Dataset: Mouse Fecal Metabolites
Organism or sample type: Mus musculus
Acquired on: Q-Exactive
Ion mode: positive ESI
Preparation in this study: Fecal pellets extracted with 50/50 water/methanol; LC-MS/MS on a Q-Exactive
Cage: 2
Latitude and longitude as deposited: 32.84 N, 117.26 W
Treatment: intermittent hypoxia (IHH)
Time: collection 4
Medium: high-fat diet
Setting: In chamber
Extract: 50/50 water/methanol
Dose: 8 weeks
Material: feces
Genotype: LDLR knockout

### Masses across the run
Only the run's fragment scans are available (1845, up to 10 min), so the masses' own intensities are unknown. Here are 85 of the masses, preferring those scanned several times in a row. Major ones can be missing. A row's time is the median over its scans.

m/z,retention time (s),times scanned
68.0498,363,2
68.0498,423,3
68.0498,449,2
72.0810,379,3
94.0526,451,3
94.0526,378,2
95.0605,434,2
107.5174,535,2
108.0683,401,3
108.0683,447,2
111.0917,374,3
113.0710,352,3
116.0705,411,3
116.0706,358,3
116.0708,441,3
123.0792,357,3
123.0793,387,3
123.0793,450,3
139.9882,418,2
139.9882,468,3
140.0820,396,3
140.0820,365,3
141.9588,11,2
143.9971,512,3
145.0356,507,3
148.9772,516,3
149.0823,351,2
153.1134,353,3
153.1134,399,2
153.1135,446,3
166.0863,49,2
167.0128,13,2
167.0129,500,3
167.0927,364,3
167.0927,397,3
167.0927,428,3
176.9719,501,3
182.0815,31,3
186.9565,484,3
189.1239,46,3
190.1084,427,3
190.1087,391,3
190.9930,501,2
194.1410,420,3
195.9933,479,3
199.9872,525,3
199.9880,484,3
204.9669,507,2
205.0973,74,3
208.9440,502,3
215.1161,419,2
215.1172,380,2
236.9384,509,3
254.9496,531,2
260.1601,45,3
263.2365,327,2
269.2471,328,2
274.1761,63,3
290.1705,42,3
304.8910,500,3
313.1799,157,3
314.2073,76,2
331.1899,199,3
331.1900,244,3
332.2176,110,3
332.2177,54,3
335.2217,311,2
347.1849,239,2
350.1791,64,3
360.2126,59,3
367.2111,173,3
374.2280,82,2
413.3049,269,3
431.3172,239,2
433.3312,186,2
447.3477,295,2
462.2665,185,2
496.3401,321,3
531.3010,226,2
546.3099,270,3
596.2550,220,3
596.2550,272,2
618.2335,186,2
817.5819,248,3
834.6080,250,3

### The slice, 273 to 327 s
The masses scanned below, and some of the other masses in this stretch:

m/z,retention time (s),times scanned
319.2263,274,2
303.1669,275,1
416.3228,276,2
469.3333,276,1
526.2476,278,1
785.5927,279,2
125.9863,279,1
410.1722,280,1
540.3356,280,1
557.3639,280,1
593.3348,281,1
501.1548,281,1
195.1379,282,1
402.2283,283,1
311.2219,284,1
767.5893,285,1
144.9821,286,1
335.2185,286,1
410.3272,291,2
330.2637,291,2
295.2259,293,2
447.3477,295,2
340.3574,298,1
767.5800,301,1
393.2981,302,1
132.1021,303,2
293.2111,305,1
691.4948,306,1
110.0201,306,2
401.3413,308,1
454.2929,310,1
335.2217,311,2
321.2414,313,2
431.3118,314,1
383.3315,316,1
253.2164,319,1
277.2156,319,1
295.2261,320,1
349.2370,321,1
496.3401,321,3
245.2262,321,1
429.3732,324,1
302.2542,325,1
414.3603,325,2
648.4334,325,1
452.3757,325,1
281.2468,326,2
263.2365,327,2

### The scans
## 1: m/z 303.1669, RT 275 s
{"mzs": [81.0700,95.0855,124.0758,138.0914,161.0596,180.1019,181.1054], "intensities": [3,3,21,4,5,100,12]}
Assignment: Formula candidates: C12H23N4O5+, score 0.11.

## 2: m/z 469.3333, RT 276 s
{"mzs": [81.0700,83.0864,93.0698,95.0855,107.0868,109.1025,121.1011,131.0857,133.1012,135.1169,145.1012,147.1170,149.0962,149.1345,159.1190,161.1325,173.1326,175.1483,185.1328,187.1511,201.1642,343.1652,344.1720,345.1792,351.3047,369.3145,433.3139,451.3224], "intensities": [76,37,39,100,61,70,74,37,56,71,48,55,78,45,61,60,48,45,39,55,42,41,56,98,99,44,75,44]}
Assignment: Likely formula C30H44O4 ([M+H]+, ion C30H45O4+). This scan alone may not settle the call. (p = 0.76).
Peak formulas, by exact mass:
- 81.0700 = C6H9+
- 83.0864 = C6H11+
- 93.0698 = C7H9+
- 95.0855 = C7H11+
- 121.1011 = C9H13+
- 131.0857 = C10H11+
- 133.1012 = C10H13+
- 135.1169 = C10H15+
- 145.1012 = C11H13+
- 147.1170 = C11H15+
- 149.0962 = C10H13O+
- 161.1325 = C12H17+
- 173.1326 = C13H17+
- 175.1483 = C13H19+
- 185.1328 = C14H17+
- 201.1642 = C15H21+
- 351.3047 = C26H39+
- 369.3145 = C26H41O+
- 451.3224 = C30H43O3+ (loss of H2O)

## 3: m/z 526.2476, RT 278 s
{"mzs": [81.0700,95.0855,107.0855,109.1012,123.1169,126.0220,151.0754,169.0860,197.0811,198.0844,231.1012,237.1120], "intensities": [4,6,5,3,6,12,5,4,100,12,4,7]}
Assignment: Fragments with one fitting formula: 123.1169 C9H15+, 95.0855 C7H11+.

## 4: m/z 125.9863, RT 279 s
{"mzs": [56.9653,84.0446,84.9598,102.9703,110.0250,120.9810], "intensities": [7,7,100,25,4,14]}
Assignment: Likely calcium adduct ion: CaC3H4NO2+. (p = 0.65)

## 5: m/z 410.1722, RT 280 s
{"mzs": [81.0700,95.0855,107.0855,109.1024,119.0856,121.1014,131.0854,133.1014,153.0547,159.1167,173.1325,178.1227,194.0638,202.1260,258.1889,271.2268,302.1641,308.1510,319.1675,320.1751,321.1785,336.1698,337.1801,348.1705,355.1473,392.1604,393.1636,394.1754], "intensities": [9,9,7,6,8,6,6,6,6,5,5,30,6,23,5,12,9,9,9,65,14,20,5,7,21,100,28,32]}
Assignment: Losses from the precursor: H2O to 392.1604. Fragments with one fitting formula: 133.1014 C10H13+, 131.0854 C10H11+, 121.1014 C9H13+, 119.0856 C9H11+, 107.0855 C8H11+, 95.0855 C7H11+, 81.0700 C6H9+. Formula candidates: C22H24N3O5+, score 0.20; C17H29N3NaO5S+, score 0.14.

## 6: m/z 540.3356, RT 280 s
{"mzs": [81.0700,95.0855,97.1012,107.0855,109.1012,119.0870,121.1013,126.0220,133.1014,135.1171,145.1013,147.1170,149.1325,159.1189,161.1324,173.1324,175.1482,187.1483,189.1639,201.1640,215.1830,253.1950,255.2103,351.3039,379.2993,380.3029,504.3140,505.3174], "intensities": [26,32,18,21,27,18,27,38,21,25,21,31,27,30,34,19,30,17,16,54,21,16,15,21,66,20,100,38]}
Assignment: The ion is C29H50NO6S+. (p = 0.96). Likely class: Steroids and steroid derivatives. This scan alone may not settle the call.
Peak formulas, by exact mass:
- 81.0700 = C6H9+
- 95.0855 = C7H11+
- 97.1012 = C7H13+
- 107.0855 = C8H11+
- 109.1012 = C8H13+
- 121.1013 = C9H13+
- 126.0220 = C2H8NO3S+
- 133.1014 = C10H13+
- 135.1171 = C10H15+
- 145.1013 = C11H13+
- 147.1170 = C11H15+
- 149.1325 = C11H17+
- 161.1324 = C12H17+
- 173.1324 = C13H17+
- 175.1482 = C13H19+
- 187.1483 = C14H19+
- 189.1639 = C14H21+
- 201.1640 = C15H21+
- 215.1830 = C13H27S+
- 253.1950 = C19H25+
- 255.2103 = C19H27+
- 351.3039 = C26H39+
- 379.2993 = C27H39O+
- 504.3140 = C29H46NO4S+ (loss of 2 H2O)

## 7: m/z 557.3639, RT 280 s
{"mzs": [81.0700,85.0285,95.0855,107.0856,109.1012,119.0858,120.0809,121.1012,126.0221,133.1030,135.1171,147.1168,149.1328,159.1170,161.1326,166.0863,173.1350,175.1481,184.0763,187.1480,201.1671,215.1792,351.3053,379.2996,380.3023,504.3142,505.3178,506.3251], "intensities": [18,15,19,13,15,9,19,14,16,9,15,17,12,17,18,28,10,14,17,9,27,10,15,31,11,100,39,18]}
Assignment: Likely formula C29H49NO6S ([M+NH4]+, ion C29H53N2O6S+). (p = 0.80). Likely class: Steroids and steroid derivatives.
Peak formulas, by exact mass:
- 81.0700 = C6H9+
- 85.0285 = C4H5O2+
- 95.0855 = C7H11+
- 107.0856 = C8H11+
- 109.1012 = C8H13+
- 119.0858 = C9H11+
- 120.0809 = C8H10N+
- 121.1012 = C9H13+
- 126.0221 = C2H8NO3S+
- 135.1171 = C10H15+
- 147.1168 = C11H15+
- 149.1328 = C11H17+
- 159.1170 = C12H15+
- 161.1326 = C12H17+
- 166.0863 = C9H12NO2+
- 173.1350 = C10H21S+
- 175.1481 = C13H19+
- 184.0763 = C12H10NO+
- 187.1480 = C14H19+
- 201.1671 = C12H25S+
- 215.1792 = C16H23+
- 351.3053 = C26H39+
- 504.3142 = C29H46NO4S+ (loss of 2 H2O + NH3)

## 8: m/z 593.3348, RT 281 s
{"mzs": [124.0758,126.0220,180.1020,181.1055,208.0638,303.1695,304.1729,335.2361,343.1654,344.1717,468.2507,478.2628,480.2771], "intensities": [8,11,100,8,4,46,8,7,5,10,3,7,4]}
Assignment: [M+H]+ of C33H44N4O6; best candidate, uncertain: Urobilinogen, CCC1=C(C)C(Cc2[nH]c(Cc3[nH]c(CC4NC(=O)C(C)=C4CC)c(C)c3CCC(=O)O)c(CCC(=O)O)c2C)NC1=O. (p = 0.61). Likely class: Tetrapyrroles and derivatives.
Candidates for C33H44N4O6 [M+H]+, with the chance of each:
- Urobilinogen, CCC1=C(C)C(Cc2[nH]c(Cc3[nH]c(CC4NC(=O)C(C)=C4CC)c(C)c3CCC(=O)O)c(CCC(=O)O)c2C)NC1=O: 61%
- CCC1=C(C)C(Cc2[nH]c(Cc3[nH]c(CC4NC(=O)C(CC)=C4C)c(C)c3CCC(=O)O)c(CCC(=O)O)c2C)NC1=O: 9%
- other: 30%
Peak formulas, by exact mass:
- 124.0758 = C7H10NO+
- 180.1020 = C10H14NO2+
- 303.1695 = C17H23N2O3+
- 335.2361 = C24H31O+
- 343.1654 = C19H23N2O4+

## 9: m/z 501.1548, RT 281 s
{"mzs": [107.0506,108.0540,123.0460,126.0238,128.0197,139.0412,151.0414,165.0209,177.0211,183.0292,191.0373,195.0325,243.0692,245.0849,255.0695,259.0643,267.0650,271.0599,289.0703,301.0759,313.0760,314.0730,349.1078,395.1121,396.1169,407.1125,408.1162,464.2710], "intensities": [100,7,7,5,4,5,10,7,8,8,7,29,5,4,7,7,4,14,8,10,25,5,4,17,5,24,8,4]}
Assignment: The ion is C29H25O8+. This scan alone may not settle the call.

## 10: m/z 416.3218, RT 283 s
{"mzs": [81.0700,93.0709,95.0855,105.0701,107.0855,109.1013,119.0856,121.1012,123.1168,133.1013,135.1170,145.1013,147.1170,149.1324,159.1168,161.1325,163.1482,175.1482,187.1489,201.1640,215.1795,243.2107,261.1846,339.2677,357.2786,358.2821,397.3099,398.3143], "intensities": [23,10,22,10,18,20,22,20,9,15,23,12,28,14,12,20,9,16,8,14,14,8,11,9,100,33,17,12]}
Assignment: Best ion formula, uncertain: C27H43O3+. The selected precursor is its M+1 isotope peak. (p = 0.59)

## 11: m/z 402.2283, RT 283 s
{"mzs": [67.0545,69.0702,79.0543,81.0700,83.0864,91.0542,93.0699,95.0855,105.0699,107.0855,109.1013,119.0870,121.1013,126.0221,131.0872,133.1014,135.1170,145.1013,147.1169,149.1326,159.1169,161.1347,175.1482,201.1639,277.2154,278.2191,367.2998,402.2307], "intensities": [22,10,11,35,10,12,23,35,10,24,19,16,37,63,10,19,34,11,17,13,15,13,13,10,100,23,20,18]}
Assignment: A weak lead: FA 18:3;O amide of taurine, C20H35NO5S, [M+H]+. (p = 0.61).
Peak formulas, by exact mass:
- 67.0545 = C5H7+
- 69.0702 = C5H9+
- 79.0543 = C6H7+
- 81.0700 = C6H9+
- 83.0864 = C6H11+
- 91.0542 = C7H7+
- 93.0699 = C7H9+
- 95.0855 = C7H11+
- 105.0699 = C8H9+
- 107.0855 = C8H11+
- 109.1013 = C8H13+
- 121.1013 = C9H13+
- 126.0221 = C2H8NO3S+
- 133.1014 = C10H13+
- 135.1170 = C10H15+
- 145.1013 = C11H13+
- 147.1169 = C11H15+
- 149.1326 = C11H17+
- 159.1169 = C12H15+
- 175.1482 = C13H19+
- 201.1639 = C15H21+
- 277.2154 = C18H29O2+
- 402.2307 = C20H36NO5S+ precursor

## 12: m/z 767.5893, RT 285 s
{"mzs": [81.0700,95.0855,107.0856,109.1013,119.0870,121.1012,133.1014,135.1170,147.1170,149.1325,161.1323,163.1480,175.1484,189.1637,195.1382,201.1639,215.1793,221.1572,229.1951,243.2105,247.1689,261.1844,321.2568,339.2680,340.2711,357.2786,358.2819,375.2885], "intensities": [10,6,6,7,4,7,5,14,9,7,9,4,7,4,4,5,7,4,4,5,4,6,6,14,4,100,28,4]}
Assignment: Fragments with one fitting formula: 161.1323 C12H17+, 149.1325 C11H17+, 147.1170 C11H15+, 135.1170 C10H15+, 133.1014 C10H13+, 121.1012 C9H13+, 109.1013 C8H13+, 107.0856 C8H11+, 95.0855 C7H11+, 81.0700 C6H9+.

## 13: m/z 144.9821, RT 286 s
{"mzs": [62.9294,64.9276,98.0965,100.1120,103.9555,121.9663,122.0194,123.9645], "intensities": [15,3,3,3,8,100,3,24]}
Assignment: Reads as inorganic or metal-containing ion. (p = 0.80)

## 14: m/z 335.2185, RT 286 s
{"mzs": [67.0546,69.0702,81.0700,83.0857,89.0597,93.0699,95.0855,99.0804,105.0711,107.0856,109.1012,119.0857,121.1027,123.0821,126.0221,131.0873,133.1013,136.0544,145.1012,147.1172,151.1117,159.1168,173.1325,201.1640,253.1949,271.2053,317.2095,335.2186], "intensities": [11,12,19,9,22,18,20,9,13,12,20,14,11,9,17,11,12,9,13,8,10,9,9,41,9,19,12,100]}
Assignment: Likely formula C18H32O4 ([M+Na]+, ion C18H32NaO4+). This scan alone may not settle the call. (p = 0.81).
Peak formulas, by exact mass:
- 67.0546 = C5H7+
- 69.0702 = C5H9+
- 81.0700 = C6H9+
- 83.0857 = C6H11+
- 93.0699 = C7H9+
- 95.0855 = C7H11+
- 99.0804 = C6H11O+
- 107.0856 = C8H11+
- 109.1012 = C8H13+
- 119.0857 = C9H11+
- 133.1013 = C10H13+
- 145.1012 = C11H13+
- 147.1172 = C11H15+
- 151.1117 = C10H15O+
- 159.1168 = C12H15+
- 173.1325 = C13H17+
- 201.1640 = C15H21+
- 317.2095 = C18H30NaO3+ (loss of H2O)
- 335.2186 = C18H32NaO4+ precursor

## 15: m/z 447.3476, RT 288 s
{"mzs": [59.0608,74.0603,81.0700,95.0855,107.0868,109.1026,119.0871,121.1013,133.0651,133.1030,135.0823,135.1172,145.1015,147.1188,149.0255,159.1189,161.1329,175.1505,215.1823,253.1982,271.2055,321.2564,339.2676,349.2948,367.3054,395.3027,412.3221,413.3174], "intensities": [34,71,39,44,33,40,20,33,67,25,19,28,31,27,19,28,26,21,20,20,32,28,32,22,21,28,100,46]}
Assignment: Best ion formula, uncertain: C28H47O4+. This scan alone may not settle the call. Some main peaks are unassigned, so the spectrum may be mixed.

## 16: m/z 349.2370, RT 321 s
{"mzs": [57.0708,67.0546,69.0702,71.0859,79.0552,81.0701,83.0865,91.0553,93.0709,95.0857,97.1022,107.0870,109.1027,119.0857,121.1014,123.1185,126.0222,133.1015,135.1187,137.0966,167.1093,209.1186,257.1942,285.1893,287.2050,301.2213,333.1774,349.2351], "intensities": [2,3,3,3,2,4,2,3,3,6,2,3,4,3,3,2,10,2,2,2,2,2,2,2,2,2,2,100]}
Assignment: The ion is C21H33O4+. (p = 0.93).
Peak formulas, by exact mass:
- 57.0708 = C4H9+
- 67.0546 = C5H7+
- 69.0702 = C5H9+
- 71.0859 = C5H11+
- 79.0552 = C6H7+
- 81.0701 = C6H9+
- 83.0865 = C6H11+
- 91.0553 = C7H7+
- 93.0709 = C7H9+
- 95.0857 = C7H11+
- 97.1022 = C7H13+
- 119.0857 = C9H11+
- 121.1014 = C9H13+
- 133.1015 = C10H13+
- 137.0966 = C9H13O+
- 209.1186 = C12H17O3+
- 349.2351 = C21H33O4+ precursor

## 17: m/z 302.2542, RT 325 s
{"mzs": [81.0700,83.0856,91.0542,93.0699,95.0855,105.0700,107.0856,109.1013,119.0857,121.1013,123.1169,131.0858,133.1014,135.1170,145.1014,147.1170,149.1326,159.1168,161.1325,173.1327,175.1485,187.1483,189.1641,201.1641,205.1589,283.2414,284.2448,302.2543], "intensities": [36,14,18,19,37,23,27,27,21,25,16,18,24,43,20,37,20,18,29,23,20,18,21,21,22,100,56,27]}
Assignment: The ion is C21H33O+. (p = 0.98) Likely class: Steroids and steroid derivatives. The selected precursor is its M+1 isotope peak.

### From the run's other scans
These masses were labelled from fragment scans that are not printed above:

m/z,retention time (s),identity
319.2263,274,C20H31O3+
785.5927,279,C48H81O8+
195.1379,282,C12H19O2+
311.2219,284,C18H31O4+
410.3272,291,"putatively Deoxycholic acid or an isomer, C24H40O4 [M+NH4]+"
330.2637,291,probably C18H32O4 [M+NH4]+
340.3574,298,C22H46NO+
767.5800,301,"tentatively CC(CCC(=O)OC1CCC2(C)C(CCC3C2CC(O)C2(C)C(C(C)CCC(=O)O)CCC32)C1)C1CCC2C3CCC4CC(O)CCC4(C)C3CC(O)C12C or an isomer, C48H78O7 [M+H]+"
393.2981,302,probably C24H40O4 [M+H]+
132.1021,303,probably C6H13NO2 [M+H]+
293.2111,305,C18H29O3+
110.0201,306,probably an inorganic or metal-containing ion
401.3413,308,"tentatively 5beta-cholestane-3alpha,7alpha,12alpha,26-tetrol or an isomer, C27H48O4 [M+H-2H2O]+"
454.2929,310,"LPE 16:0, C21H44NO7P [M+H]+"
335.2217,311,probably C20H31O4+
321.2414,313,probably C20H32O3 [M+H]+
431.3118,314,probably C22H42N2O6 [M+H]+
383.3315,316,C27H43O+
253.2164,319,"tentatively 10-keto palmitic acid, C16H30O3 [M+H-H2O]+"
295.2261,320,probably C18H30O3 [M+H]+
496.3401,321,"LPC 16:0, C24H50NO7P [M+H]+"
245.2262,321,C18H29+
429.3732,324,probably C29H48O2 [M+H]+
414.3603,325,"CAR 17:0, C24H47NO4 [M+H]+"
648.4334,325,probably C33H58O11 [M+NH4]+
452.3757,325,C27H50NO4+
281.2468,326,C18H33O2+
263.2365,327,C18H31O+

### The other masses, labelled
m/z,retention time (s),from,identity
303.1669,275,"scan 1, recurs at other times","unassigned (perhaps background, or a peak's tail)"
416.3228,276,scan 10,perhaps an isotope peak of C27H43O3+
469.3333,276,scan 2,probably C30H44O4 [M+H]+
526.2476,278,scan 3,unassigned
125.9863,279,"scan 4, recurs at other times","probably a calcium adduct ion (perhaps background, or a peak's tail)"
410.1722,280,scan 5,unassigned
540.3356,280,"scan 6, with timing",probably [M+H]+ of the molecule that gives 557.3639 (C29H49NO6S)
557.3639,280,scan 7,probably C29H49NO6S [M+NH4]+
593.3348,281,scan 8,"tentatively Urobilinogen, C33H44N4O6 [M+H]+"
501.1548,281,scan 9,probably C29H25O8+
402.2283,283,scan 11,"tentatively FA 18:3;O amide of taurine, C20H35NO5S [M+H]+"
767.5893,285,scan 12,unassigned
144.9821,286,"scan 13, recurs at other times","probably an inorganic or metal-containing ion (perhaps background, or a peak's tail)"
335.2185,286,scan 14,probably C18H32O4 [M+Na]+
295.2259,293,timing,probably [M+H-H2O]+ of the molecule that gives 330.2637 (C18H32O4)
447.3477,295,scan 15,tentatively C28H47O4+ (the spectrum may be mixed)
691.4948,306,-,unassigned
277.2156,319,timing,probably [M+H-H2O]+ of the molecule that gives 295.2261 (C18H30O3)
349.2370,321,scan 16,C21H33O4+
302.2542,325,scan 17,perhaps an isotope peak of C21H33O+

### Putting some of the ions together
- At 280 s, 2 masses probably come from one molecule, C29H49NO6S: 557.3639 [M+NH4]+ and 540.3356 [M+H]+.
- At 291 s, 2 masses probably come from one molecule, C18H32O4: 330.2637 [M+NH4]+ and 295.2259 [M+H-H2O]+.
- At 320 s, 2 masses probably come from one molecule, C18H30O3: 295.2261 [M+H]+ and 277.2156 [M+H-H2O]+.